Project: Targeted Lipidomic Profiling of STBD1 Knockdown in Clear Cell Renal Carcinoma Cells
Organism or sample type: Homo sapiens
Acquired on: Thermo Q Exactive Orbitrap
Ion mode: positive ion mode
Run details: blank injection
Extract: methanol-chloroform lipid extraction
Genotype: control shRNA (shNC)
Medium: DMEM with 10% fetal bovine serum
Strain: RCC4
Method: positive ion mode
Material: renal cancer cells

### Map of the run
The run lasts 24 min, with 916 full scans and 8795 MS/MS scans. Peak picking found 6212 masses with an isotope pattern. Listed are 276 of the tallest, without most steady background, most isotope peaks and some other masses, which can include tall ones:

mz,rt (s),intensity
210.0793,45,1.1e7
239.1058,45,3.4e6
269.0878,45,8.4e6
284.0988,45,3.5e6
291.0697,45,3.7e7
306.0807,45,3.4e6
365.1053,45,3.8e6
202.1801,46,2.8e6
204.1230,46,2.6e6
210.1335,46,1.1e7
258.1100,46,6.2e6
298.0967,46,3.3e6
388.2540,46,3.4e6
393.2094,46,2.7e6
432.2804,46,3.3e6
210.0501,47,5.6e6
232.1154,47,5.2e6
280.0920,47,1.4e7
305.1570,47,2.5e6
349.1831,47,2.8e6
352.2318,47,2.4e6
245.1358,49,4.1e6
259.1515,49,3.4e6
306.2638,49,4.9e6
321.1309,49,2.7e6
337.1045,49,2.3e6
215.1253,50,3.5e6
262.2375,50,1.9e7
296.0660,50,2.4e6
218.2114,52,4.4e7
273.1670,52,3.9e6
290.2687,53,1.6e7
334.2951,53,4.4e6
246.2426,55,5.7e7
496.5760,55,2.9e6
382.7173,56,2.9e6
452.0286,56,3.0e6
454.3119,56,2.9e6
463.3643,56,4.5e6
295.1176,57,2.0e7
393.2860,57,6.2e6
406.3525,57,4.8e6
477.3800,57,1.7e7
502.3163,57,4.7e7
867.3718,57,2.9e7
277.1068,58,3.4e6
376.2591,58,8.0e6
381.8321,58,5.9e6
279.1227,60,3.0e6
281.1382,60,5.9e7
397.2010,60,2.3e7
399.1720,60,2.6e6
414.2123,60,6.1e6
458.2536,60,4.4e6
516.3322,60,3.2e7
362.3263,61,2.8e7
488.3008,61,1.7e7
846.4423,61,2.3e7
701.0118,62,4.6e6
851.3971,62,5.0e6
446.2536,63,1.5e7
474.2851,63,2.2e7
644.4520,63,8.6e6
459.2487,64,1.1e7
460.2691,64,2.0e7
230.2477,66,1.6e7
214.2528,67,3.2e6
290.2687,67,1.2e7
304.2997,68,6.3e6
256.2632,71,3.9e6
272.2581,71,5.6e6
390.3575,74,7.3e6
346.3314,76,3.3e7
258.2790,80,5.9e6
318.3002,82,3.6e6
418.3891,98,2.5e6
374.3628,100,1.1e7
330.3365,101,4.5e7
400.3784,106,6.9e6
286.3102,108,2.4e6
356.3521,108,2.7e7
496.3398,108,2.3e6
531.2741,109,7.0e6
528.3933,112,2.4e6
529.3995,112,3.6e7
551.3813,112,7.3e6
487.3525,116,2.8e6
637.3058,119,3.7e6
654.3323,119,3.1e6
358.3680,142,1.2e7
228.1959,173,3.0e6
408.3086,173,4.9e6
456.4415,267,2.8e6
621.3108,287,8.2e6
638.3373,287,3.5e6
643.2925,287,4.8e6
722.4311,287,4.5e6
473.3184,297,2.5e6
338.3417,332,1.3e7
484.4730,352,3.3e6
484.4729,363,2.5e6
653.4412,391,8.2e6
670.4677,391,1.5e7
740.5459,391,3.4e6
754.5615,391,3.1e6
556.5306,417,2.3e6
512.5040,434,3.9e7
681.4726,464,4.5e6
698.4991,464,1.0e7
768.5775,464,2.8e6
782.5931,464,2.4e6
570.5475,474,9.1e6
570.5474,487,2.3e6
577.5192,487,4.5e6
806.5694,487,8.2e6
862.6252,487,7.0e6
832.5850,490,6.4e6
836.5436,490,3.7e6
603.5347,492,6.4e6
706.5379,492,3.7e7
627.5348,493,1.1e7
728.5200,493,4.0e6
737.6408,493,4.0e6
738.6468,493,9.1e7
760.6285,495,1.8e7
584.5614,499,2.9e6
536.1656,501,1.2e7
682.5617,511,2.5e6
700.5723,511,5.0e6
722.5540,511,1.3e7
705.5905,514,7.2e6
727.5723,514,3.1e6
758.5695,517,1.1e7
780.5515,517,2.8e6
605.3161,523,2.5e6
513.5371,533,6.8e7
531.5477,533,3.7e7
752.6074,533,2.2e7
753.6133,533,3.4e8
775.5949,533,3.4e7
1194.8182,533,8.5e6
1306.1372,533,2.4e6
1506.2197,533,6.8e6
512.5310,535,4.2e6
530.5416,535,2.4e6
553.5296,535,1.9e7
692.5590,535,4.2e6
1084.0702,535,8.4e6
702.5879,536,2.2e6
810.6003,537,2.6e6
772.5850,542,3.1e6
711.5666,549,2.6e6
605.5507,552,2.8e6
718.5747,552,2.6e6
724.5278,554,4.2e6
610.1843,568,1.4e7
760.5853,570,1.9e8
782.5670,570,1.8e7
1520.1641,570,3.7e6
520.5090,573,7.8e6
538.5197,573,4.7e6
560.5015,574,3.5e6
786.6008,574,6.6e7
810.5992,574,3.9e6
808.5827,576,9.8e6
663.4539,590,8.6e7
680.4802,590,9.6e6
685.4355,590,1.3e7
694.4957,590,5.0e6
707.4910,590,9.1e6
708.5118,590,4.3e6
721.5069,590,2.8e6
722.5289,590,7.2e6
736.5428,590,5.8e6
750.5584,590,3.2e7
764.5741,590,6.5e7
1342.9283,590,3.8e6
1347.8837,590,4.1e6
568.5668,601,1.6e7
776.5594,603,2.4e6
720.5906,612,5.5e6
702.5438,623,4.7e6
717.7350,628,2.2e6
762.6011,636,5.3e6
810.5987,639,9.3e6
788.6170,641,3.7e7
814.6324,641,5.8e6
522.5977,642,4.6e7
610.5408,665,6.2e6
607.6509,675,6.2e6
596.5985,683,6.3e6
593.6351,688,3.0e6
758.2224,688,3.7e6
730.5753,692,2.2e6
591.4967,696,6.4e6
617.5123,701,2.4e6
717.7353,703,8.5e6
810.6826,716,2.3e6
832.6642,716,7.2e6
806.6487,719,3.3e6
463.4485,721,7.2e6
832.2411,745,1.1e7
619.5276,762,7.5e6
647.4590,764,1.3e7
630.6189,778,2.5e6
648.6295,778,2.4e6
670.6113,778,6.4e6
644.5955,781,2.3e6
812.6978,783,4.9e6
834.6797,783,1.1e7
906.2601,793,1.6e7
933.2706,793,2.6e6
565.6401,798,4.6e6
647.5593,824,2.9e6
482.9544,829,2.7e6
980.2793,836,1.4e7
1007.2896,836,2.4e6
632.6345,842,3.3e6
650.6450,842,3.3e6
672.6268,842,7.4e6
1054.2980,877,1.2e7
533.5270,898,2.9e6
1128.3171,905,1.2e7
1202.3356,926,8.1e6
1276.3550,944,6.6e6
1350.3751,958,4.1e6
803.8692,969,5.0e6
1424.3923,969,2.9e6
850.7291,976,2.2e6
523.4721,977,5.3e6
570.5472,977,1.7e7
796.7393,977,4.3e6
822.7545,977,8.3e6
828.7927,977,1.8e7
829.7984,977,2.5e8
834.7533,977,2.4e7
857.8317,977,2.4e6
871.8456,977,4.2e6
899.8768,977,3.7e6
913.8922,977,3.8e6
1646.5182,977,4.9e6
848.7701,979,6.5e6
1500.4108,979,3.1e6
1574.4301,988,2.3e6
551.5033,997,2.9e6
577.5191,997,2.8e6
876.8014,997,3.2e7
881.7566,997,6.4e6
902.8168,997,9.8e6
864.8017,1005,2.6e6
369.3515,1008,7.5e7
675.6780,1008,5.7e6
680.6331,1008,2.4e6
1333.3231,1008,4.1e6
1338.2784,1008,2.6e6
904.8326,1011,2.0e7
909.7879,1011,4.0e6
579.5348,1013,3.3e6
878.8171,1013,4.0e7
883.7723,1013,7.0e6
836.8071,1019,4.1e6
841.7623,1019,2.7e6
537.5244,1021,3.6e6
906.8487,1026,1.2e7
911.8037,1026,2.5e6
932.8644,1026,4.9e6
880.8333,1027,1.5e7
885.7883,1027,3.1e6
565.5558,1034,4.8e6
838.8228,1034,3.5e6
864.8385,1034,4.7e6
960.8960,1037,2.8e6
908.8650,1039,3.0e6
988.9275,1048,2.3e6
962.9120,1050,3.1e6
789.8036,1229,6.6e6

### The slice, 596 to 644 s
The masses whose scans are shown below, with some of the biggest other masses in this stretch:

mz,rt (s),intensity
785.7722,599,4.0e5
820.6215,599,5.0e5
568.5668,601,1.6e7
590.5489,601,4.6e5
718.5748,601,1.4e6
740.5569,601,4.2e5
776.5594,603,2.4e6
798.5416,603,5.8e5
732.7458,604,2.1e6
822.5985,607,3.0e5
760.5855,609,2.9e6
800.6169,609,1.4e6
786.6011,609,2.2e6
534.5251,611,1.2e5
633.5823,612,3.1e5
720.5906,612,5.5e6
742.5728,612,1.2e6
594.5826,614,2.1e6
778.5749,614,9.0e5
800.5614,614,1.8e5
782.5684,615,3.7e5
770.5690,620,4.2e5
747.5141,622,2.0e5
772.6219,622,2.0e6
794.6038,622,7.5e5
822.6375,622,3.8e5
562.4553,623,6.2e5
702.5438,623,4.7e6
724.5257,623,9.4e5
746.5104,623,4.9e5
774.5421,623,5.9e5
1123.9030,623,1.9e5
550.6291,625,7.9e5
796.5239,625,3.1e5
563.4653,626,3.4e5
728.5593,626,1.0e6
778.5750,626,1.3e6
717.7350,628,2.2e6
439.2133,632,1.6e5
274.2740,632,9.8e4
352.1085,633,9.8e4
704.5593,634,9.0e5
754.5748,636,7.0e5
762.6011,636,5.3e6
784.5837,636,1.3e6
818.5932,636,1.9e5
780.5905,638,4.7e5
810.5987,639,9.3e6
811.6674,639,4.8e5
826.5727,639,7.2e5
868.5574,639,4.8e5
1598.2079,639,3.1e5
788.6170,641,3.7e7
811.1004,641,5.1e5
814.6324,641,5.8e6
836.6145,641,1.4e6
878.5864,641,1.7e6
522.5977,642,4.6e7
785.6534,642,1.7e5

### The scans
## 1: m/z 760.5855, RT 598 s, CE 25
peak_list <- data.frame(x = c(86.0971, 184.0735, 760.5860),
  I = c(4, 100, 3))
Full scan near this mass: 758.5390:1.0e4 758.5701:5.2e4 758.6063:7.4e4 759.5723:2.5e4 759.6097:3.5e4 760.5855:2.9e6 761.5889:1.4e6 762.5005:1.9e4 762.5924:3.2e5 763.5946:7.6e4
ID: C42H83NO8P+; most likely C42H82NO8P as [M+H]+. No structure assigned. Estimated probability 0.94. Class: Glycerophospholipids.
Fragment ions:
  m/z 760.5860 C42H83NO8P+ (precursor)
  m/z 184.0735 C5H15NO4P+

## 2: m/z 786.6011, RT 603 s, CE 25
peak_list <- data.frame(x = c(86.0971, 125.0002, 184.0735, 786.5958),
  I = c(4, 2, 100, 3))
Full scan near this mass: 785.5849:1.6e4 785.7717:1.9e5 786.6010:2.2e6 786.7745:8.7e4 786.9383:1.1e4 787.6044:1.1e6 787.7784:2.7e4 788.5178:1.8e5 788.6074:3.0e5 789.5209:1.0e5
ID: Composition C44H85NO8P+; not identified further. Estimated probability 1.00. Class: Glycerophospholipids.
Fragment ions:
  m/z 786.5958 C44H85NO8P+ (precursor)
  m/z 184.0735 C5H15NO4P+
  m/z 86.0971 C5H12N+

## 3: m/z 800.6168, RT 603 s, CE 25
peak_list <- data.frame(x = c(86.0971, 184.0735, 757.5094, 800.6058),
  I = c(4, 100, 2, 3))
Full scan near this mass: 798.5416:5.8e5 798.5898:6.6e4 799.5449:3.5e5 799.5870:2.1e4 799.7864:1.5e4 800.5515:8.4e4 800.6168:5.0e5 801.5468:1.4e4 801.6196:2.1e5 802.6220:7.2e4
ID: Composition C45H87NO8P+; not identified further. Estimated probability 1.00. Class: Glycerophospholipids.
Fragment ions:
  m/z 184.0735 C5H15NO4P+
  m/z 86.0971 C5H12N+

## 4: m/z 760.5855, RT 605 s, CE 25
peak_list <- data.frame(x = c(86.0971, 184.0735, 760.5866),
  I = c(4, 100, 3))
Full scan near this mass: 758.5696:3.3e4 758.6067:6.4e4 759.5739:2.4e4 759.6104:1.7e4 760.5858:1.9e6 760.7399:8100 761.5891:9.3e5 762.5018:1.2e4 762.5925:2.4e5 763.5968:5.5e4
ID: C42H83NO8P+; most likely C42H82NO8P as [M+H]+. No structure assigned. Estimated probability 0.94. Class: Glycerophospholipids.
Fragment ions:
  m/z 760.5866 C42H83NO8P+ (precursor)
  m/z 184.0735 C5H15NO4P+
  m/z 86.0971 C5H12N+

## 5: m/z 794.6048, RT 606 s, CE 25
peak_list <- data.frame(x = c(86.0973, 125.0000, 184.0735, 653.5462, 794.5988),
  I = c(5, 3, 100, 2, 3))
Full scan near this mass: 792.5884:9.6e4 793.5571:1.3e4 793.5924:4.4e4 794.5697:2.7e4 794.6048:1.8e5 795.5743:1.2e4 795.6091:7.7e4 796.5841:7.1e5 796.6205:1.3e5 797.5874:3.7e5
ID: [M+H]+ of PC O-38:5, C46H84NO7P (rule-based lipid annotation).
Fragment ions:
  m/z 184.0735 C5H15NO4P+
  m/z 86.0973 C5H12N+

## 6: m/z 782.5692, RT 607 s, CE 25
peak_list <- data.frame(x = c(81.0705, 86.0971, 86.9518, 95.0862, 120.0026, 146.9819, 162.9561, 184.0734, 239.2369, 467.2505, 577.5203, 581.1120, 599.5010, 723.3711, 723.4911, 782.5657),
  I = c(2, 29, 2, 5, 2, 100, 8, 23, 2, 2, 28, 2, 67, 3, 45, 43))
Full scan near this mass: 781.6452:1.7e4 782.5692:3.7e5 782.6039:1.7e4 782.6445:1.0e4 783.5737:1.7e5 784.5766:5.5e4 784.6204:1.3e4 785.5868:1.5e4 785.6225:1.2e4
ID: Lipid PC 34:1 (C42H82NO8P, [M+Na]+); chains and positions are not fixed. Estimated probability 0.95.
Fragment ions:
  m/z 782.5657 C42H82NNaO8P+ (precursor)
  m/z 146.9819 C2H5NaO4P+
  m/z 95.0862 C7H11+
  m/z 86.0971 C5H12N+

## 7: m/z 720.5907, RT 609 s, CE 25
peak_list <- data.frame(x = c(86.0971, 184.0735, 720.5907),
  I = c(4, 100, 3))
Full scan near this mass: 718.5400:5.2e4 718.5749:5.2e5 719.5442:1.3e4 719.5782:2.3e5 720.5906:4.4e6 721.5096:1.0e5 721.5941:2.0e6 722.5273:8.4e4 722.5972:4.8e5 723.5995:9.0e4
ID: Composition C40H83NO7P+; not identified further. Estimated probability 1.00. Class: Glycerophospholipids.
Fragment ions:
  m/z 720.5907 C40H83NO7P+ (precursor)
  m/z 184.0735 C5H15NO4P+

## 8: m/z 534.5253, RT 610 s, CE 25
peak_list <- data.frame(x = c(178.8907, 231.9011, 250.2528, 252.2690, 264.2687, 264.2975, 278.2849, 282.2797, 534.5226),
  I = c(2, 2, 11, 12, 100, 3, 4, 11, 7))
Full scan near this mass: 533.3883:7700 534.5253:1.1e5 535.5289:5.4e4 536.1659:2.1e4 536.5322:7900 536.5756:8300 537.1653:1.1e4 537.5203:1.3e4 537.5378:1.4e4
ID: Level 3: Cer 18:1;O2/17:0 | C35H69NO3 | [M+H-H2O]+.
Fragment ions:
  m/z 534.5226 C35H68NO2+ (precursor)
  m/z 282.2797 C18H36NO+
  m/z 252.2690 C17H34N+

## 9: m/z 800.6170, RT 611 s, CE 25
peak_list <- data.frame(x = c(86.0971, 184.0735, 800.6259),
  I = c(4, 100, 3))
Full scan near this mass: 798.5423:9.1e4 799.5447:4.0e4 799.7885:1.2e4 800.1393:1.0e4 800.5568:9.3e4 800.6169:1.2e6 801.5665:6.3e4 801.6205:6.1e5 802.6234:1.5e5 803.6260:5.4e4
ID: Composition C45H87NO8P+; not identified further. Estimated probability 1.00. Class: Glycerophospholipids.
Fragment ions:
  m/z 800.6259 C45H87NO8P+ (precursor)
  m/z 184.0735 C5H15NO4P+
  m/z 86.0971 C5H12N+

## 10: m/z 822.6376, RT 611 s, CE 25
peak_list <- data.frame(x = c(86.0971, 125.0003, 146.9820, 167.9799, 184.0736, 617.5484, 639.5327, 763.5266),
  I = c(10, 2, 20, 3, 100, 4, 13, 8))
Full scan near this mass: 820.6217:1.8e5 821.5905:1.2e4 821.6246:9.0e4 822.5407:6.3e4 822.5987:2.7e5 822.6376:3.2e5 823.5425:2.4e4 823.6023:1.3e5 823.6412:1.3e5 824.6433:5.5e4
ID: C48H89NO7P+; most likely C48H88NO7P as [M+H]+. No structure assigned. Estimated probability 0.96. Class: Glycerophospholipids.
Fragment ions:
  m/z 184.0736 C5H15NO4P+
  m/z 86.0971 C5H12N+

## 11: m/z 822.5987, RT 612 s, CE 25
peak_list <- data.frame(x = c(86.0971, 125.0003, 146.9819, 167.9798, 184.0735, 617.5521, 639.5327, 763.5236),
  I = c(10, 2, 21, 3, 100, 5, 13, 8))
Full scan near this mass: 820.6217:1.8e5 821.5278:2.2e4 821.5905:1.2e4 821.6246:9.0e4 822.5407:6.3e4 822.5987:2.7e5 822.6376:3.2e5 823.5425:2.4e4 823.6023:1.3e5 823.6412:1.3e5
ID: Composition C45H86NNaO8P+; not identified further. Estimated probability 0.98. Class: Glycerophospholipids. This ion alone may not settle the call.
Fragment ions:
  m/z 146.9819 C2H5NaO4P+
  m/z 86.0971 C5H12N+

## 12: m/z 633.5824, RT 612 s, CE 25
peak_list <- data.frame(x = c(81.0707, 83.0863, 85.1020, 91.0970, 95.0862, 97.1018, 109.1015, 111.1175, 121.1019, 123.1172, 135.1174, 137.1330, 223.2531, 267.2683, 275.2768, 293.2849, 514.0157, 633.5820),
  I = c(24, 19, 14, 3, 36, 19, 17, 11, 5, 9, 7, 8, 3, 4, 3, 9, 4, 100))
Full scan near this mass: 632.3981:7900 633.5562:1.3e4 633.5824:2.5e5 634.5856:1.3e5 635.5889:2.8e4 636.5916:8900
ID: Composition C41H77O4+; not identified further. Estimated probability 0.94. Class: Glycerolipids.
Fragment ions:
  m/z 633.5820 C41H77O4+ (precursor)
  m/z 293.2849 C20H37O+
  m/z 137.1330 C10H17+
  m/z 135.1174 C10H15+
  m/z 123.1172 C9H15+
  m/z 121.1019 C9H13+
  m/z 111.1175 C8H15+
  m/z 109.1015 C8H13+
  m/z 97.1018 C7H13+
  m/z 95.0862 C7H11+
  m/z 85.1020 C6H13+
  m/z 83.0863 C6H11+
  m/z 81.0707 C6H9+

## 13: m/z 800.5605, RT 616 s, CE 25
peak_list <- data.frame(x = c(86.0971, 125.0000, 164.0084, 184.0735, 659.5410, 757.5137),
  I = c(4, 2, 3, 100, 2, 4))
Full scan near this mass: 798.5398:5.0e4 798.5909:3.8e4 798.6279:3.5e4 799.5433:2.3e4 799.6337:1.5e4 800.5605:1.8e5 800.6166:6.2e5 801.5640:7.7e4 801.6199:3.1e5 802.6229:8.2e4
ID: Tentative composition C45H80NNaO7P+. This ion alone may not settle the call. Estimated probability 0.77. The spectrum may be mixed.
Fragment ions:
  m/z 86.0971 C5H12N+

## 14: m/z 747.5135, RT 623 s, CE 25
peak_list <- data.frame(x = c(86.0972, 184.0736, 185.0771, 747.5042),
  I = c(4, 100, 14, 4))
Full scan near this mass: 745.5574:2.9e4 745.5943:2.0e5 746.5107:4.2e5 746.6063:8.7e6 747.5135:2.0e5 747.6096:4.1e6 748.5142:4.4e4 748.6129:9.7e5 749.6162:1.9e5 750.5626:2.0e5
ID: Tentative formulas, best first: C40H72N2NaO9+ 0.09. The spectrum may be mixed.

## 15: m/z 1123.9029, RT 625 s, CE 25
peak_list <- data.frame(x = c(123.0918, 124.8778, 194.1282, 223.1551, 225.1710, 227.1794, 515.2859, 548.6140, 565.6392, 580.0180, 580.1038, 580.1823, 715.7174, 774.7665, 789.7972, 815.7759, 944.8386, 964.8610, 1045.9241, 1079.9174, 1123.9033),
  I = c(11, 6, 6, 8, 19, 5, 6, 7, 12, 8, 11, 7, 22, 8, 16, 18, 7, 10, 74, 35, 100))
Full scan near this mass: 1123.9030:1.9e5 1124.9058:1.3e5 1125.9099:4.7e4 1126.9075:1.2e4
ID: Mass differences fit CO2 to 1079.9174. Fragments with one fitting formula: 123.0918 C7H11N2+.

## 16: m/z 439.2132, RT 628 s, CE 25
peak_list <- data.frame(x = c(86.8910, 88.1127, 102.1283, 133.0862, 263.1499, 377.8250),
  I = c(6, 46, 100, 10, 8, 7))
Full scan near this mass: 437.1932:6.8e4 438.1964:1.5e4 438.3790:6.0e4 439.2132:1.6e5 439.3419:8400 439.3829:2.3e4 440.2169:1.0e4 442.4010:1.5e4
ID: Fragments with one fitting formula: 133.0862 C6H13O3+, 102.1283 C6H16N+, 88.1127 C5H14N+.

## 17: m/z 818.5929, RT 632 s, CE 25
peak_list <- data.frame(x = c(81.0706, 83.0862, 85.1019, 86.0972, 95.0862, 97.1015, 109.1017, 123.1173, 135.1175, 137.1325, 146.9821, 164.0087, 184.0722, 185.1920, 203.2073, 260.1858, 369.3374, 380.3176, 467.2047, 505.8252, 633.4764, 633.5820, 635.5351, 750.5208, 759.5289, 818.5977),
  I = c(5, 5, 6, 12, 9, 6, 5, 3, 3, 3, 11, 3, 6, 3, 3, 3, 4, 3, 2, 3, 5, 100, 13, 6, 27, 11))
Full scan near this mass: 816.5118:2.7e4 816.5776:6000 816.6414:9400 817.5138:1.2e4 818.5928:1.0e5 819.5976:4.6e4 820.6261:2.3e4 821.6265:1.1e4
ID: Composition C44H85NO10P+; not identified further. This scan alone may not settle the call.

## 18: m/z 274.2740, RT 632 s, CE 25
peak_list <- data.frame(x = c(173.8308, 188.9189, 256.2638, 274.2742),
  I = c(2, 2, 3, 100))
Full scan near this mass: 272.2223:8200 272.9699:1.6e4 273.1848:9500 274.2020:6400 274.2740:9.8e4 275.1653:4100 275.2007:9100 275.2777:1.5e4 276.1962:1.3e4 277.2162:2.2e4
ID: Composition C16H36NO2+; not identified further.

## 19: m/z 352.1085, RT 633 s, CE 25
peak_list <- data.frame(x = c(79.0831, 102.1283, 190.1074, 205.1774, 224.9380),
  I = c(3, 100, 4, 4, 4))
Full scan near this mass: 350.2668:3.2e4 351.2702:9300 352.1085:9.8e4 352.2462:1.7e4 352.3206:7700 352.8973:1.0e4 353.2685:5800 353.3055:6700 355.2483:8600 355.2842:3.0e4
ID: Tentative formulas, best first: C9H22NO13+ 0.23. Fragments with one fitting formula: 102.1283 C6H16N+.

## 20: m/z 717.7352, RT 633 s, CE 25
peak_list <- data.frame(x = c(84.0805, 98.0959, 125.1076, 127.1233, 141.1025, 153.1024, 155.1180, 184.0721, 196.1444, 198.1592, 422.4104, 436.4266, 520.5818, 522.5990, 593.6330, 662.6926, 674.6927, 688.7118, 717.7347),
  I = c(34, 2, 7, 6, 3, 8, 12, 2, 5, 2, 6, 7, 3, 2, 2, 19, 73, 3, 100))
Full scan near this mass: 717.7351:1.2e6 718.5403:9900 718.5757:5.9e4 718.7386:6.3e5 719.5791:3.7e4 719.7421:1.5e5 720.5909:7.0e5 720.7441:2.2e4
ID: Fragments with one fitting formula: 127.1233 C7H15N2+, 125.1076 C7H13N2+.

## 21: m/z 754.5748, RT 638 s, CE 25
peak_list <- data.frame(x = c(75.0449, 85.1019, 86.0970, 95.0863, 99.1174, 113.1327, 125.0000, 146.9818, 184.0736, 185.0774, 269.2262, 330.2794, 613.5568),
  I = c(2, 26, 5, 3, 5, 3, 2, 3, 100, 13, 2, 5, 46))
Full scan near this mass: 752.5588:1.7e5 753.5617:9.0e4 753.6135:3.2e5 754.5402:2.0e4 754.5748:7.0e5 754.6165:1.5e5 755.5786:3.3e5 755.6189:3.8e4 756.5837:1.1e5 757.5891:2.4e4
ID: Composition C43H81NO7P+; not identified further. Estimated probability 0.92. Class: Glycerophospholipids.
Fragment ions:
  m/z 613.5568 C41H73O3+
  m/z 184.0736 C5H15NO4P+
  m/z 99.1174 C7H15+
  m/z 86.0970 C5H12N+
  m/z 85.1019 C6H13+

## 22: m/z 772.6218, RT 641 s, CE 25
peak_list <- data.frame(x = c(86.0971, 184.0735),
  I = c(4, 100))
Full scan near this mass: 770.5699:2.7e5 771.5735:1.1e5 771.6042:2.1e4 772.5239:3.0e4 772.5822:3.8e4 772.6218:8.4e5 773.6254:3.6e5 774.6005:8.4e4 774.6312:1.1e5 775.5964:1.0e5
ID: Lipid PC O-36:2 (C44H86NO7P, [M+H]+); chains and positions are not fixed. Estimated probability 0.97.
Fragment ions:
  m/z 184.0735 C5H15NO4P+
  m/z 86.0971 C5H12N+

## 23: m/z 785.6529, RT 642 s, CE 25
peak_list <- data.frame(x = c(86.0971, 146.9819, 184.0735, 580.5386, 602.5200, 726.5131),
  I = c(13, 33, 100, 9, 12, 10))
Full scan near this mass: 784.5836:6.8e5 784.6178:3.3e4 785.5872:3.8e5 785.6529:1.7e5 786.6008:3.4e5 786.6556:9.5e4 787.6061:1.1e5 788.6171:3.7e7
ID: Lipid SM 40:2;O2 (C45H89N2O6P, [M+H]+); chains and positions are not fixed. Estimated probability 0.91.
Fragment ions:
  m/z 184.0735 C5H15NO4P+
  m/z 86.0971 C5H12N+

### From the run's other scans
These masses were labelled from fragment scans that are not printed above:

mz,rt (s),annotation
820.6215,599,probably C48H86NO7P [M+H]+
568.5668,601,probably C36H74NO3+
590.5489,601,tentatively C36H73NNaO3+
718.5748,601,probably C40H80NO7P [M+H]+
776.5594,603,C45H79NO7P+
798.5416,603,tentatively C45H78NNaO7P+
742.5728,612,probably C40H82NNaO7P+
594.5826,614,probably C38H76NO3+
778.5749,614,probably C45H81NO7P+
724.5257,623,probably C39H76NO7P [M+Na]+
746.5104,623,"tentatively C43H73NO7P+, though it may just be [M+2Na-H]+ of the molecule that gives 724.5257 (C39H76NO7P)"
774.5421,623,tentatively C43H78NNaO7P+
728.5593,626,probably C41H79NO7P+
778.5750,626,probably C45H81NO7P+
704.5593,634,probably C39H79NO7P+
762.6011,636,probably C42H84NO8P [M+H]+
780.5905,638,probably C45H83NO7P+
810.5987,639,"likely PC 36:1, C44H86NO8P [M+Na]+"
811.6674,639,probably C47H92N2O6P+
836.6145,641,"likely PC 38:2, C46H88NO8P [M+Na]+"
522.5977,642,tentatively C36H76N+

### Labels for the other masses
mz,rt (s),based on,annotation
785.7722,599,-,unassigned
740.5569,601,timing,probably [M+Na]+ of the molecule that gives 718.5748 (C40H80NO7P)
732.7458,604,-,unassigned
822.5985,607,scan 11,probably C45H86NNaO8P+
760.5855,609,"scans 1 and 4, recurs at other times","probably C42H82NO8P [M+H]+ (perhaps background, or a peak's tail)"
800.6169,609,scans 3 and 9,C45H87NO8P+
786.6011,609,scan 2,C44H85NO8P+
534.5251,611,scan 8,"Cer 18:1;O2/17:0, C35H69NO3 [M+H-H2O]+"
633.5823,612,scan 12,C41H77O4+
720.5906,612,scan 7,C40H83NO7P+
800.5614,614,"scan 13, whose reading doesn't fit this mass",unassigned
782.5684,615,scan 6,"PC 34:1, C42H82NO8P [M+Na]+"
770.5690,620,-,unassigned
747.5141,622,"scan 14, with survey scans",probably an isotope peak of 746.5104
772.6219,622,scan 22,"PC O-36:2, C44H86NO7P [M+H]+"
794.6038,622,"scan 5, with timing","PC O-38:5, C46H84NO7P [M+H]+, though it may just be [M+Na]+ of the molecule that gives 772.6219 (PC O-36:2)"
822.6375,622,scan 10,probably C48H88NO7P [M+H]+
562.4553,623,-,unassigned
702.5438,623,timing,probably [M+H]+ of the molecule that gives 724.5257 (C39H76NO7P)
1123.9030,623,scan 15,unassigned
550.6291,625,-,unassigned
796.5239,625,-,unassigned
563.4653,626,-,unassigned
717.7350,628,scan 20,unassigned
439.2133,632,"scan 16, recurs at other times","unassigned (perhaps background, or a peak's tail)"
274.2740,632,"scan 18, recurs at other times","probably C16H36NO2+ (perhaps background, or a peak's tail)"
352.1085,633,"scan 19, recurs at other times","unassigned (perhaps background, or a peak's tail)"
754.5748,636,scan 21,C43H81NO7P+
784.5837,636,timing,probably [M+Na]+ of the molecule that gives 762.6011 (C42H84NO8P)
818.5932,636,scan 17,probably C44H85NO10P+
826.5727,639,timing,probably [M+K]+ of the molecule that gives 810.5987 (likely PC 36:1)
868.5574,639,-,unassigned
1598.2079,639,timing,probably [2M+Na]+ of the molecule that gives 810.5987 (likely PC 36:1)
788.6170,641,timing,probably [M+H]+ of the molecule that gives 810.5987 (likely PC 36:1)
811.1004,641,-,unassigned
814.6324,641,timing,probably [M+H]+ of the molecule that gives 836.6145 (likely PC 38:2)
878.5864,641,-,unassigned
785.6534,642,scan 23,"SM 40:2;O2, C45H89N2O6P [M+H]+"

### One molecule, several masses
- At 601 s, 2 masses probably come from one molecule, C40H80NO7P: 718.5748 [M+H]+ and 740.5569 [M+Na]+.
- At 623 s, 2 masses probably come from one molecule, C39H76NO7P: 724.5257 [M+Na]+ and 702.5438 [M+H]+.
- At 636 s, 2 masses probably come from one molecule, C42H84NO8P: 762.6011 [M+H]+ and 784.5837 [M+Na]+.
- At 639 s, 4 masses probably come from one molecule, likely PC 36:1 (C44H86NO8P): 810.5987 [M+Na]+, 788.6170 [M+H]+, 826.5727 [M+K]+ and 1598.2079 [2M+Na]+.
- At 641 s, 2 masses probably come from one molecule, likely PC 38:2 (C46H88NO8P): 836.6145 [M+Na]+ and 814.6324 [M+H]+.